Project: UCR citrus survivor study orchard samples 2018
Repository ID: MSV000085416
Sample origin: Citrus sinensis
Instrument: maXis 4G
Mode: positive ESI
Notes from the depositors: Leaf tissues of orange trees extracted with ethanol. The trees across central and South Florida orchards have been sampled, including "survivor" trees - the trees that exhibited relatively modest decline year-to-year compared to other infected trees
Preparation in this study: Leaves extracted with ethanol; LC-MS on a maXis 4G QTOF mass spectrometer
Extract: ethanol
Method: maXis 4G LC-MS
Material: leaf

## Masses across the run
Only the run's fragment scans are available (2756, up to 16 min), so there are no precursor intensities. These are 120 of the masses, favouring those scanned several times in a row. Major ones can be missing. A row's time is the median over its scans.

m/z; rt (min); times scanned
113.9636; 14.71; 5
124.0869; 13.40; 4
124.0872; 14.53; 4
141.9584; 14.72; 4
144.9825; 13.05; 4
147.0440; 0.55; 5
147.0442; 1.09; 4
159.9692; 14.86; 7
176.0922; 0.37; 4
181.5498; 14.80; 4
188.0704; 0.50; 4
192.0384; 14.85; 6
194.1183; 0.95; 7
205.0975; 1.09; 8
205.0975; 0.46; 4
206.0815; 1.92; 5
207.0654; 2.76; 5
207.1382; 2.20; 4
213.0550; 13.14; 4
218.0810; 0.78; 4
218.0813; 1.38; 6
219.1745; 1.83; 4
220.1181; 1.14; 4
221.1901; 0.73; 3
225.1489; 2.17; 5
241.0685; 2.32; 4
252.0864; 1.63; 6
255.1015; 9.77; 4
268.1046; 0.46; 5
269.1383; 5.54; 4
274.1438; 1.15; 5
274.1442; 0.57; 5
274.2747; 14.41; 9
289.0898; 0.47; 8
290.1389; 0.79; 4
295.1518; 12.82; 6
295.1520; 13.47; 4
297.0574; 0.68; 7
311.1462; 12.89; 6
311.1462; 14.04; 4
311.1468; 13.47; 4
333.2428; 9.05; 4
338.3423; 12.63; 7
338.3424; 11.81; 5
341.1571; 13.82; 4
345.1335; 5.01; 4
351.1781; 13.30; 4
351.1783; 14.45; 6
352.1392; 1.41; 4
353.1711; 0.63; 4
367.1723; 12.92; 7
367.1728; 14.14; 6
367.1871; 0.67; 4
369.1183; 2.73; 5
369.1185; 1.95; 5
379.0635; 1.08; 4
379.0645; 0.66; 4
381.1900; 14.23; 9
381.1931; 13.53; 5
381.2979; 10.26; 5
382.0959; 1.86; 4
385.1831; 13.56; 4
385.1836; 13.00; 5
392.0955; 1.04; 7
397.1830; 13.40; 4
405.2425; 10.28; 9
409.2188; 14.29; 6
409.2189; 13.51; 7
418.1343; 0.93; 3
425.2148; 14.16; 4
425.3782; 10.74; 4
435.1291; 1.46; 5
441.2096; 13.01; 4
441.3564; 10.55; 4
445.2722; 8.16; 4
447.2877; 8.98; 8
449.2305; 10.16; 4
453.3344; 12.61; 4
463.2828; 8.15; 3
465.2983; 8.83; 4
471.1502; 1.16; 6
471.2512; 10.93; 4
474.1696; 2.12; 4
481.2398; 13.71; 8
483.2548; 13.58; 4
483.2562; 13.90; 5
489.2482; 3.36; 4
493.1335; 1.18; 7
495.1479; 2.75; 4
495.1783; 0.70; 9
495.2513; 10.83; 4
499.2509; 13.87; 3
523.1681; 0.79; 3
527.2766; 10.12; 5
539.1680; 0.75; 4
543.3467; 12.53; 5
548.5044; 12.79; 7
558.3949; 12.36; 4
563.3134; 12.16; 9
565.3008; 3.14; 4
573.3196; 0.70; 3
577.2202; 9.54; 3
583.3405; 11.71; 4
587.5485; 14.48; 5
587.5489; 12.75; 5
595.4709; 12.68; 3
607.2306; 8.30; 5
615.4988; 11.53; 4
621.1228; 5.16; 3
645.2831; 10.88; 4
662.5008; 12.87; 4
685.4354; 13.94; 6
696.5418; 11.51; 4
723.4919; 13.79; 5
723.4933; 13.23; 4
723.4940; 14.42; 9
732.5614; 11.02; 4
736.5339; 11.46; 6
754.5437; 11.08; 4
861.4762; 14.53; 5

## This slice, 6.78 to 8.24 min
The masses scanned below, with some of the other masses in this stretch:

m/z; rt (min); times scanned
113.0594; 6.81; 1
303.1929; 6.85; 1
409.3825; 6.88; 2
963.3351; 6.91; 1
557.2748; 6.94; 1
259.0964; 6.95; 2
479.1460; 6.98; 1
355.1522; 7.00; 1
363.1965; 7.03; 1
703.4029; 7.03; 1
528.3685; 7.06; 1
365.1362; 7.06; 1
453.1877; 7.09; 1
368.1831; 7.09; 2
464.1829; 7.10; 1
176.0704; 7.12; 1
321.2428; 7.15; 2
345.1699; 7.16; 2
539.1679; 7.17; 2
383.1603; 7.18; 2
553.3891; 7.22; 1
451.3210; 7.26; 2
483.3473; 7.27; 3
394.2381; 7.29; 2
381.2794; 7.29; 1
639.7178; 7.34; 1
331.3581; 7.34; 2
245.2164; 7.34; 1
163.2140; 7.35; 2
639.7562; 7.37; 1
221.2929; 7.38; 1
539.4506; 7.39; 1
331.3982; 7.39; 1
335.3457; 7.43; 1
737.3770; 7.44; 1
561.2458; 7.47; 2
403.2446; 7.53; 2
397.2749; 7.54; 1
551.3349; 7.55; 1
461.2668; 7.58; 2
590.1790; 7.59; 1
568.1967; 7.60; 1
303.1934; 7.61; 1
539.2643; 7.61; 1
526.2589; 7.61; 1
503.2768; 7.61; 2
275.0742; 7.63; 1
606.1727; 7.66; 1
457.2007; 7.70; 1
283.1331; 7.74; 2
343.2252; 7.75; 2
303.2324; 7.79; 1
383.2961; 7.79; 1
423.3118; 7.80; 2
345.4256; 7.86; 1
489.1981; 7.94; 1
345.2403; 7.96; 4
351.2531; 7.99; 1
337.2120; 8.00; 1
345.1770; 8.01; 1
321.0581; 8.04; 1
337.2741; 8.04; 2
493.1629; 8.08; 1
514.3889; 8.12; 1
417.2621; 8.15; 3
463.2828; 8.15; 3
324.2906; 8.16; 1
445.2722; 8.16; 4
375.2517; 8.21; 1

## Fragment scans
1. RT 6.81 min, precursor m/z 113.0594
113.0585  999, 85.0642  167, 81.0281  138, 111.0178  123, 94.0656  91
Likely formula C6H8O2 ([M+H]+, ion C6H9O2+).

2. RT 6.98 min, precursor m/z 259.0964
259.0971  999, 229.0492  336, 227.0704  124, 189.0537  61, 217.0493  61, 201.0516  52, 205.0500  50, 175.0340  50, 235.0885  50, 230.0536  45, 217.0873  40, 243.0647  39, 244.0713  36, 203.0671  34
Ion formula probably C15H15O4+. May be an in-source fragment.
Annotated peaks:
189.0537: C11H9O3+
205.0500: C11H9O4+
217.0493: C12H9O4+
227.0704: C14H11O3+
229.0492: C13H9O4+
243.0647: C14H11O4+
259.0971: C15H15O4+ (precursor)

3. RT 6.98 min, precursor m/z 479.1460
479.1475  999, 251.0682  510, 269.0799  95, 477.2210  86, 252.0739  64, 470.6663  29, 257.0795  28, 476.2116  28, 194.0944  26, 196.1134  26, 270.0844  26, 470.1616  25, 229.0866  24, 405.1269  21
Composition C28H24NaO6+; not identified further. This scan alone may not settle the call.
Annotated peaks:
229.0866: C14H13O3+
251.0682: C14H12NaO3+
479.1475: C28H24NaO6+ (precursor)

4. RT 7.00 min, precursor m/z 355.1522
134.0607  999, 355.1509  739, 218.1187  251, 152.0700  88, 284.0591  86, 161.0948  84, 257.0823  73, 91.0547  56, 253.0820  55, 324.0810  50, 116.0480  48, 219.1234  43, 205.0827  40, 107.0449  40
Composition C19H24NaO5+; not identified further. This ion alone may not settle the call. Much of the strong signal is not assigned to this ion.

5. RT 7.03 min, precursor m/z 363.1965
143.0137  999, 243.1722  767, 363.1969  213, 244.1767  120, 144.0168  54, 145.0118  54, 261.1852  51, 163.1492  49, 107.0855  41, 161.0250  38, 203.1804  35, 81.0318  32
Ion formula probably C19H32NaO3S+.
Annotated peaks:
107.0855: C8H11+
243.1722: C15H24NaO+
261.1852: C17H25O2+

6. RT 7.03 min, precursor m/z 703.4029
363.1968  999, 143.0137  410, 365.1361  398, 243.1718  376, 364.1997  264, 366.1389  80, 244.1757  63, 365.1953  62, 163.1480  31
Ion formula probably C38H64NaO6S2+.
Annotated peaks:
243.1718: C15H24NaO+

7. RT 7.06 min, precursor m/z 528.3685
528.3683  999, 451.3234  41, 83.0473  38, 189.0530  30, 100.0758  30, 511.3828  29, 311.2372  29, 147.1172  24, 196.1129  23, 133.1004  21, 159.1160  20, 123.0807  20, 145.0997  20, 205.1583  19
Ion formula probably C32H50NO5+. This scan alone may not settle the call.
Annotated peaks:
100.0758: C5H10NO+
123.0807: C8H11O+
133.1004: C10H13+
147.1172: C11H15+
159.1160: C12H15+
196.1129: C14H14N+
205.1583: C14H21O+
311.2372: C22H31O+
528.3683: C32H50NO5+ (precursor)

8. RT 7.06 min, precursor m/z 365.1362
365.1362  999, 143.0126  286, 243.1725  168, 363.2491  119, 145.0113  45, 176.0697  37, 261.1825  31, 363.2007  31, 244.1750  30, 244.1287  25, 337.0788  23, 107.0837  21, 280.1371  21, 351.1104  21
Composition C20H22NaO5+; not identified further. This ion alone may not settle the call.

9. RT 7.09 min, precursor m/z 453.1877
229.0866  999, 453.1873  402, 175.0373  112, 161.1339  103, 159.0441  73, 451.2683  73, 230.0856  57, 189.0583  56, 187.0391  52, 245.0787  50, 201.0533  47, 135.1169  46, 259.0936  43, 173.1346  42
Ion formula probably C24H30NaO7+.
Annotated peaks:
135.1169: C10H15+
159.0441: C10H7O2+
175.0373: C8H8NaO3+
187.0391: C11H7O3+
201.0533: C10H10NaO3+
229.0866: C14H13O3+
245.0787: C12H14NaO4+
259.0936: C13H16NaO4+
453.1873: C24H30NaO7+ (precursor)

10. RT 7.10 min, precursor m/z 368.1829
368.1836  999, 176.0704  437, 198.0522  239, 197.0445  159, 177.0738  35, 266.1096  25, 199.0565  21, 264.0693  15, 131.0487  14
Likely formula C20H27NO4 ([M+Na]+, ion C20H27NNaO4+).
Annotated peaks:
176.0704: C10H10NO2+
197.0445: C10H8NNaO2+•
198.0522: C10H9NNaO2+
368.1836: C20H27NNaO4+ (precursor)

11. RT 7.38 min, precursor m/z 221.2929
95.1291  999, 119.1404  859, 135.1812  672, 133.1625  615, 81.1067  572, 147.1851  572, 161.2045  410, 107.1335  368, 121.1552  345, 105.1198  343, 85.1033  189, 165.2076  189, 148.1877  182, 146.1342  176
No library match. No formula scored well.

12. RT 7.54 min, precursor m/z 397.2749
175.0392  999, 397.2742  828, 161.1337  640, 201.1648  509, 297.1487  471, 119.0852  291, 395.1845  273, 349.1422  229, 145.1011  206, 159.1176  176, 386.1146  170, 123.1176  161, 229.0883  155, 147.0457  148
Ion formula probably C26H37O3+.
Annotated peaks:
119.0852: C9H11+
123.1176: C9H15+
145.1011: C11H13+
159.1176: C12H15+
175.0392: C10H7O3+
201.1648: C15H21+
297.1487: C19H21O3+
397.2742: C26H37O3+ (precursor)

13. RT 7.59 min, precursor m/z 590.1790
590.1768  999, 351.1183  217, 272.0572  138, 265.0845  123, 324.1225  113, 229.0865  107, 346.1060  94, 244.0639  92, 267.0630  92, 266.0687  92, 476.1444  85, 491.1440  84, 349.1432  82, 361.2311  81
Tentatively Cn1c2c(OC3c4c(ccc5ccc(=O)oc45)OC(C)(C)C3O)cccc2c(=O)c2c(O)cc3c(c21)C=CC(C)(C)O3 (C33H29NO8, [M+Na]+). Class: Quinolines and derivatives. This ion alone may not settle the call.
Annotated peaks:
229.0865: C14H13O3+
267.0630: C14H12NaO4+
324.1225: C19H18NO4+
349.1432: C22H21O4+
351.1183: C28H15+
491.1440: C29H24NaO6+

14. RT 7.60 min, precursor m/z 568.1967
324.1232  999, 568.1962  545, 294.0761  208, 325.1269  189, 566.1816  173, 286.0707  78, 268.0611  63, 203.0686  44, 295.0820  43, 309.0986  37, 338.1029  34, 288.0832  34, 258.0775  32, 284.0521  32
Elutes with scan 13, and together they fit one molecule, C33H29NO8, as [M+Na]+ there and [M+H]+ here. Tentatively Cn1c2c(OC3c4c(ccc5ccc(=O)oc45)OC(C)(C)C3O)cccc2c(=O)c2c(O)cc3c(c21)C=CC(C)(C)O3 (C33H29NO8, [M+H]+). Class: Quinolines and derivatives.
Annotated peaks:
268.0611: C15H10NO4+
286.0707: C15H12NO5+
294.0761: C17H12NO4+
324.1232: C19H18NO4+
568.1962: C33H30NO8+ (precursor)
Structure candidates for C33H29NO8 [M+H]+, most likely first:
Cn1c2c(OC3c4c(ccc5ccc(=O)oc45)OC(C)(C)C3O)cccc2c(=O)c2c(O)cc3c(c21)C=CC(C)(C)O3 (62%)
none of these (38%)

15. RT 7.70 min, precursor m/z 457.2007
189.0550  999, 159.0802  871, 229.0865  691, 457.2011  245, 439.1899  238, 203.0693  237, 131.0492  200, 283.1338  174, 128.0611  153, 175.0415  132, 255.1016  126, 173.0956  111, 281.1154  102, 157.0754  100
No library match. No formula scored well. Precursor loses H2O to 439.1899. By mass alone: 157.0754 C10H9N2+.

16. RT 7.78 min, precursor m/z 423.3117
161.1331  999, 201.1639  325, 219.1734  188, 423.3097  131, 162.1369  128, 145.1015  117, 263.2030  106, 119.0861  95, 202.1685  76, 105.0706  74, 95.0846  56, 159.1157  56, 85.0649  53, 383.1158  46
Ion formula probably C25H43O5+.
Annotated peaks:
85.0649: C5H9O+
95.0846: C7H11+
105.0706: C8H9+
119.0861: C9H11+
145.1015: C11H13+
161.1331: C12H17+
201.1639: C15H21+
219.1734: C15H23O+
423.3097: C25H43O5+ (precursor)

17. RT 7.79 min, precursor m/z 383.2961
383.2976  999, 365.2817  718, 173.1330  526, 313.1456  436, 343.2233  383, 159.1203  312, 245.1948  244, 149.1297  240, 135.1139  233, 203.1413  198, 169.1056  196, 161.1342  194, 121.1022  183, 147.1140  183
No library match. No formula scored well. By mass alone: 173.1330 C13H17+.

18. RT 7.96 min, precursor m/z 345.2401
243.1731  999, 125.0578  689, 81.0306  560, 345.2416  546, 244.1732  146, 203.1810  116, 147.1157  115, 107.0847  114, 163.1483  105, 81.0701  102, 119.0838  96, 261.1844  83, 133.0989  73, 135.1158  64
Likely formula C20H34O3 ([M+Na]+, ion C20H34NaO3+).
Annotated peaks:
81.0306: C3H6NaO+
81.0701: C6H9+
107.0847: C8H11+
125.0578: C5H10NaO2+
163.1483: C12H19+
261.1844: C17H25O2+
345.2416: C20H34NaO3+ (precursor)
Structure candidates for C20H34O3 [M+Na]+, most likely first:
CC(C)CC(=O)OC1CC2(C)OC(C)(C)C1CC1C(C)CCC12 (11%)
CC1=CCC2(C)CCC(O)(C(C)C)C2C(OC(=O)CC(C)C)C1 (5%)
CCC(C)C(=O)OC(C)(C)C12CC3CC(C1)C(C(C)(C)O)(C3)C2 (4%)
none of these (80%)

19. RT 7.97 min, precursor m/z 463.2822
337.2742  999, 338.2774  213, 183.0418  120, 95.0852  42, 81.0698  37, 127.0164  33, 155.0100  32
Tentatively CCCCCC=CCC=CCCCCCCCC(=O)OCC(O)COP(=O)(O)OCC or a related isomer (C23H43O7P, [M+H]+). Class: Glycerophospholipids.
Annotated peaks:
95.0852: C7H11+
183.0418: C5H12O5P+
337.2742: C21H37O3+
Structure candidates for C23H43O7P [M+H]+, most likely first:
CCCCCC=CCC=CCCCCCCCC(=O)OCC(O)COP(=O)(O)OCC (41%)
CCCCCC=CCC=CCCCCCCCC(=O)OC(CO)COP(=O)(O)OCC (in silico) (5%)
none of these (54%)

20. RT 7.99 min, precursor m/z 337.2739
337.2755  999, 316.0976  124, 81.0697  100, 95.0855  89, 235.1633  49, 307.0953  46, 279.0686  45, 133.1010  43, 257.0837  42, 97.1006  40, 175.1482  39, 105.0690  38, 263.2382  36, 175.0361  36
Composition C21H37O3+; not identified further.

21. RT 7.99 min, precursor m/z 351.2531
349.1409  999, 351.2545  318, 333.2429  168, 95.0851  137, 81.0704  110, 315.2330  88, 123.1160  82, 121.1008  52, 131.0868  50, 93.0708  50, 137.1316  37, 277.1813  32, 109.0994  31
Likely formula C21H34O4 ([M+H]+, ion C21H35O4+).

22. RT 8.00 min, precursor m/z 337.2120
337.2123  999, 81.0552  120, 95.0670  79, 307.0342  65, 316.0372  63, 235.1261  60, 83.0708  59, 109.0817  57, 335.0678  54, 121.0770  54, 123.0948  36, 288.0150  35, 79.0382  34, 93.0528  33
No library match. No formula scored well. By mass alone: 79.0382 C2H7O3+.

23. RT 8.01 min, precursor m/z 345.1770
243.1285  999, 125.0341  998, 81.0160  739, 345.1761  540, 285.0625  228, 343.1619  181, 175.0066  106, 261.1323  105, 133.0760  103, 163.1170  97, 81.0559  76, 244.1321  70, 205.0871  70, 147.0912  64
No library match. No formula scored well. By mass alone: 147.0912 C9H11N2+, 133.0760 C8H9N2+, 125.0341 C5H5N2O2+.

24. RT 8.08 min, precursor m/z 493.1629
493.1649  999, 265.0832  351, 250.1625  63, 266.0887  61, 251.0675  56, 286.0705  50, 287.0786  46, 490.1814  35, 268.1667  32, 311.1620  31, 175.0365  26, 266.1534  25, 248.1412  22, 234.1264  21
Likely formula C29H26O6 ([M+Na]+, ion C29H26NaO6+). This scan alone may not settle the call.
Annotated peaks:
175.0365: C8H8NaO3+
251.0675: C14H12NaO3+
265.0832: C15H14NaO3+
493.1649: C29H26NaO6+ (precursor)

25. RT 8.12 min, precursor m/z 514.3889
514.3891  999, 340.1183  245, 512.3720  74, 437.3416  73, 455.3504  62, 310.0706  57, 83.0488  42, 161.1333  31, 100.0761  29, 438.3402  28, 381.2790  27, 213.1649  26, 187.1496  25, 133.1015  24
Ion formula probably C32H52NO4+.

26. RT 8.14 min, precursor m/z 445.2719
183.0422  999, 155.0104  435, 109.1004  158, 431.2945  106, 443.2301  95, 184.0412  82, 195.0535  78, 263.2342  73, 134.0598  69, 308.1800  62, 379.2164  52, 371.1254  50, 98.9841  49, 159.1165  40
Ion formula probably C22H41N2O5S+. This scan alone may not settle the call.

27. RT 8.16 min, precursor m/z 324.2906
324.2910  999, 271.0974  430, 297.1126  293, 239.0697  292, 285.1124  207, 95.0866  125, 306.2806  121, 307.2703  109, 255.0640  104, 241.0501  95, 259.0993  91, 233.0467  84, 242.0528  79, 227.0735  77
Composition C20H38NO2+; not identified further. This scan alone may not settle the call.

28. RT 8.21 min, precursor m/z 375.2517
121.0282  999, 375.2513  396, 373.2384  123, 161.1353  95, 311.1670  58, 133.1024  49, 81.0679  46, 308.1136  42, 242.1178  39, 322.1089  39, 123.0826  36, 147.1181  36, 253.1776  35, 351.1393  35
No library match. Ranked ion formulas (unconfirmed): C23H35O4+, score 0.11.

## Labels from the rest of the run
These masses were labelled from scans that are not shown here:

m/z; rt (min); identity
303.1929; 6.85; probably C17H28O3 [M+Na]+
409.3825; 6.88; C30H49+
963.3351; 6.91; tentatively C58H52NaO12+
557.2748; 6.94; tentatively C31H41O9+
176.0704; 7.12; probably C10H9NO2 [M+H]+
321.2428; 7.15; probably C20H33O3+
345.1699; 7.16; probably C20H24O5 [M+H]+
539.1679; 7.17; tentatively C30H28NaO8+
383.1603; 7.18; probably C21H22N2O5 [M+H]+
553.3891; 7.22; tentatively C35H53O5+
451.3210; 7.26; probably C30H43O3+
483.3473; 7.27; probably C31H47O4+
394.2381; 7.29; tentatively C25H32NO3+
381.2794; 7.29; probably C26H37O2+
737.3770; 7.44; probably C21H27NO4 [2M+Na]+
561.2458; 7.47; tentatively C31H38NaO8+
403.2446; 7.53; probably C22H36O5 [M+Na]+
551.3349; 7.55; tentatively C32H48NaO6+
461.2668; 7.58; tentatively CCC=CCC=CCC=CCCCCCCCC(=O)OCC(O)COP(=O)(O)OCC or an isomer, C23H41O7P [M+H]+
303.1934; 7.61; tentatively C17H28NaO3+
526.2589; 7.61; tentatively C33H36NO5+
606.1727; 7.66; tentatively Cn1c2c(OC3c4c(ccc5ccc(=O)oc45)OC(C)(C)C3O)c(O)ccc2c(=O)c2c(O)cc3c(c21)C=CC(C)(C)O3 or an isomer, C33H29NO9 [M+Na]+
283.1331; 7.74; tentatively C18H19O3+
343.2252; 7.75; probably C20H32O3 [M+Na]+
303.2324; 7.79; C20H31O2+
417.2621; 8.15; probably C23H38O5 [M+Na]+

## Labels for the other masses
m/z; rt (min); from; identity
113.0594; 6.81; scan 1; probably C6H8O2 [M+H]+
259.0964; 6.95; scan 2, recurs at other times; tentatively C15H15O4+ (perhaps background, or a peak's tail)
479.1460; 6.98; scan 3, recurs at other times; probably C28H24NaO6+ (perhaps background, or a peak's tail)
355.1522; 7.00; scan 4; probably C19H24NaO5+ (the spectrum may be mixed)
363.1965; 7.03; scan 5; tentatively C19H32NaO3S+
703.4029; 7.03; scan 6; tentatively C38H64NaO6S2+
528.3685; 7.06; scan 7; tentatively C32H50NO5+
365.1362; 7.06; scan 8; probably C20H22NaO5+
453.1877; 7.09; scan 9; tentatively C24H30NaO7+
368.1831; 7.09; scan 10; probably C20H27NO4 [M+Na]+
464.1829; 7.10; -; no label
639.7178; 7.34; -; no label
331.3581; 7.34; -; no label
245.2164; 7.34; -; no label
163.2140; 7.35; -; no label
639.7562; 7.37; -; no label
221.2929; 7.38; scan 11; no label
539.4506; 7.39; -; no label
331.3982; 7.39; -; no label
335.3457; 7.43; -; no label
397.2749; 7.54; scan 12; tentatively C26H37O3+
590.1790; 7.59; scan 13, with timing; probably [M+Na]+ of the molecule that gives 568.1967 (C33H29NO8)
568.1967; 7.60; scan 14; tentatively Cn1c2c(OC3c4c(ccc5ccc(=O)oc45)OC(C)(C)C3O)cccc2c(=O)c2c(O)cc3c(c21)C=CC(C)(C)O3, C33H29NO8 [M+H]+
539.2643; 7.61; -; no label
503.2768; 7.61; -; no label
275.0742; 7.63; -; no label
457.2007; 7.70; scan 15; no label
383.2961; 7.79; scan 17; no label
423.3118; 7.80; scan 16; tentatively C25H43O5+
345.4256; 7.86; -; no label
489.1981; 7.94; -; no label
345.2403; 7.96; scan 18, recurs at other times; probably C20H34O3 [M+Na]+ (perhaps background, or a peak's tail)
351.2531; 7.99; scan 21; probably C21H34O4 [M+H]+
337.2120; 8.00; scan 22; no label
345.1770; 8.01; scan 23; no label
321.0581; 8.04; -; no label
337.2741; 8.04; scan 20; probably C21H37O3+
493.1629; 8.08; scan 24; probably C29H26O6 [M+Na]+
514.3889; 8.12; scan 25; tentatively C32H52NO4+
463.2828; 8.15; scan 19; tentatively CCCCCC=CCC=CCCCCCCCC(=O)OCC(O)COP(=O)(O)OCC or an isomer, C23H43O7P [M+H]+
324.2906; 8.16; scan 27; probably C20H38NO2+
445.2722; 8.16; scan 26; tentatively C22H41N2O5S+
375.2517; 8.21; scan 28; no label

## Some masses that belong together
- At 7.60 min, 2 masses probably come from one molecule, tentatively Cn1c2c(OC3c4c(ccc5ccc(=O)oc45)OC(C)(C)C3O)cccc2c(=O)c2c(O)cc3c(c21)C=CC(C)(C)O3 (C33H29NO8): 568.1967 [M+H]+ and 590.1790 [M+Na]+.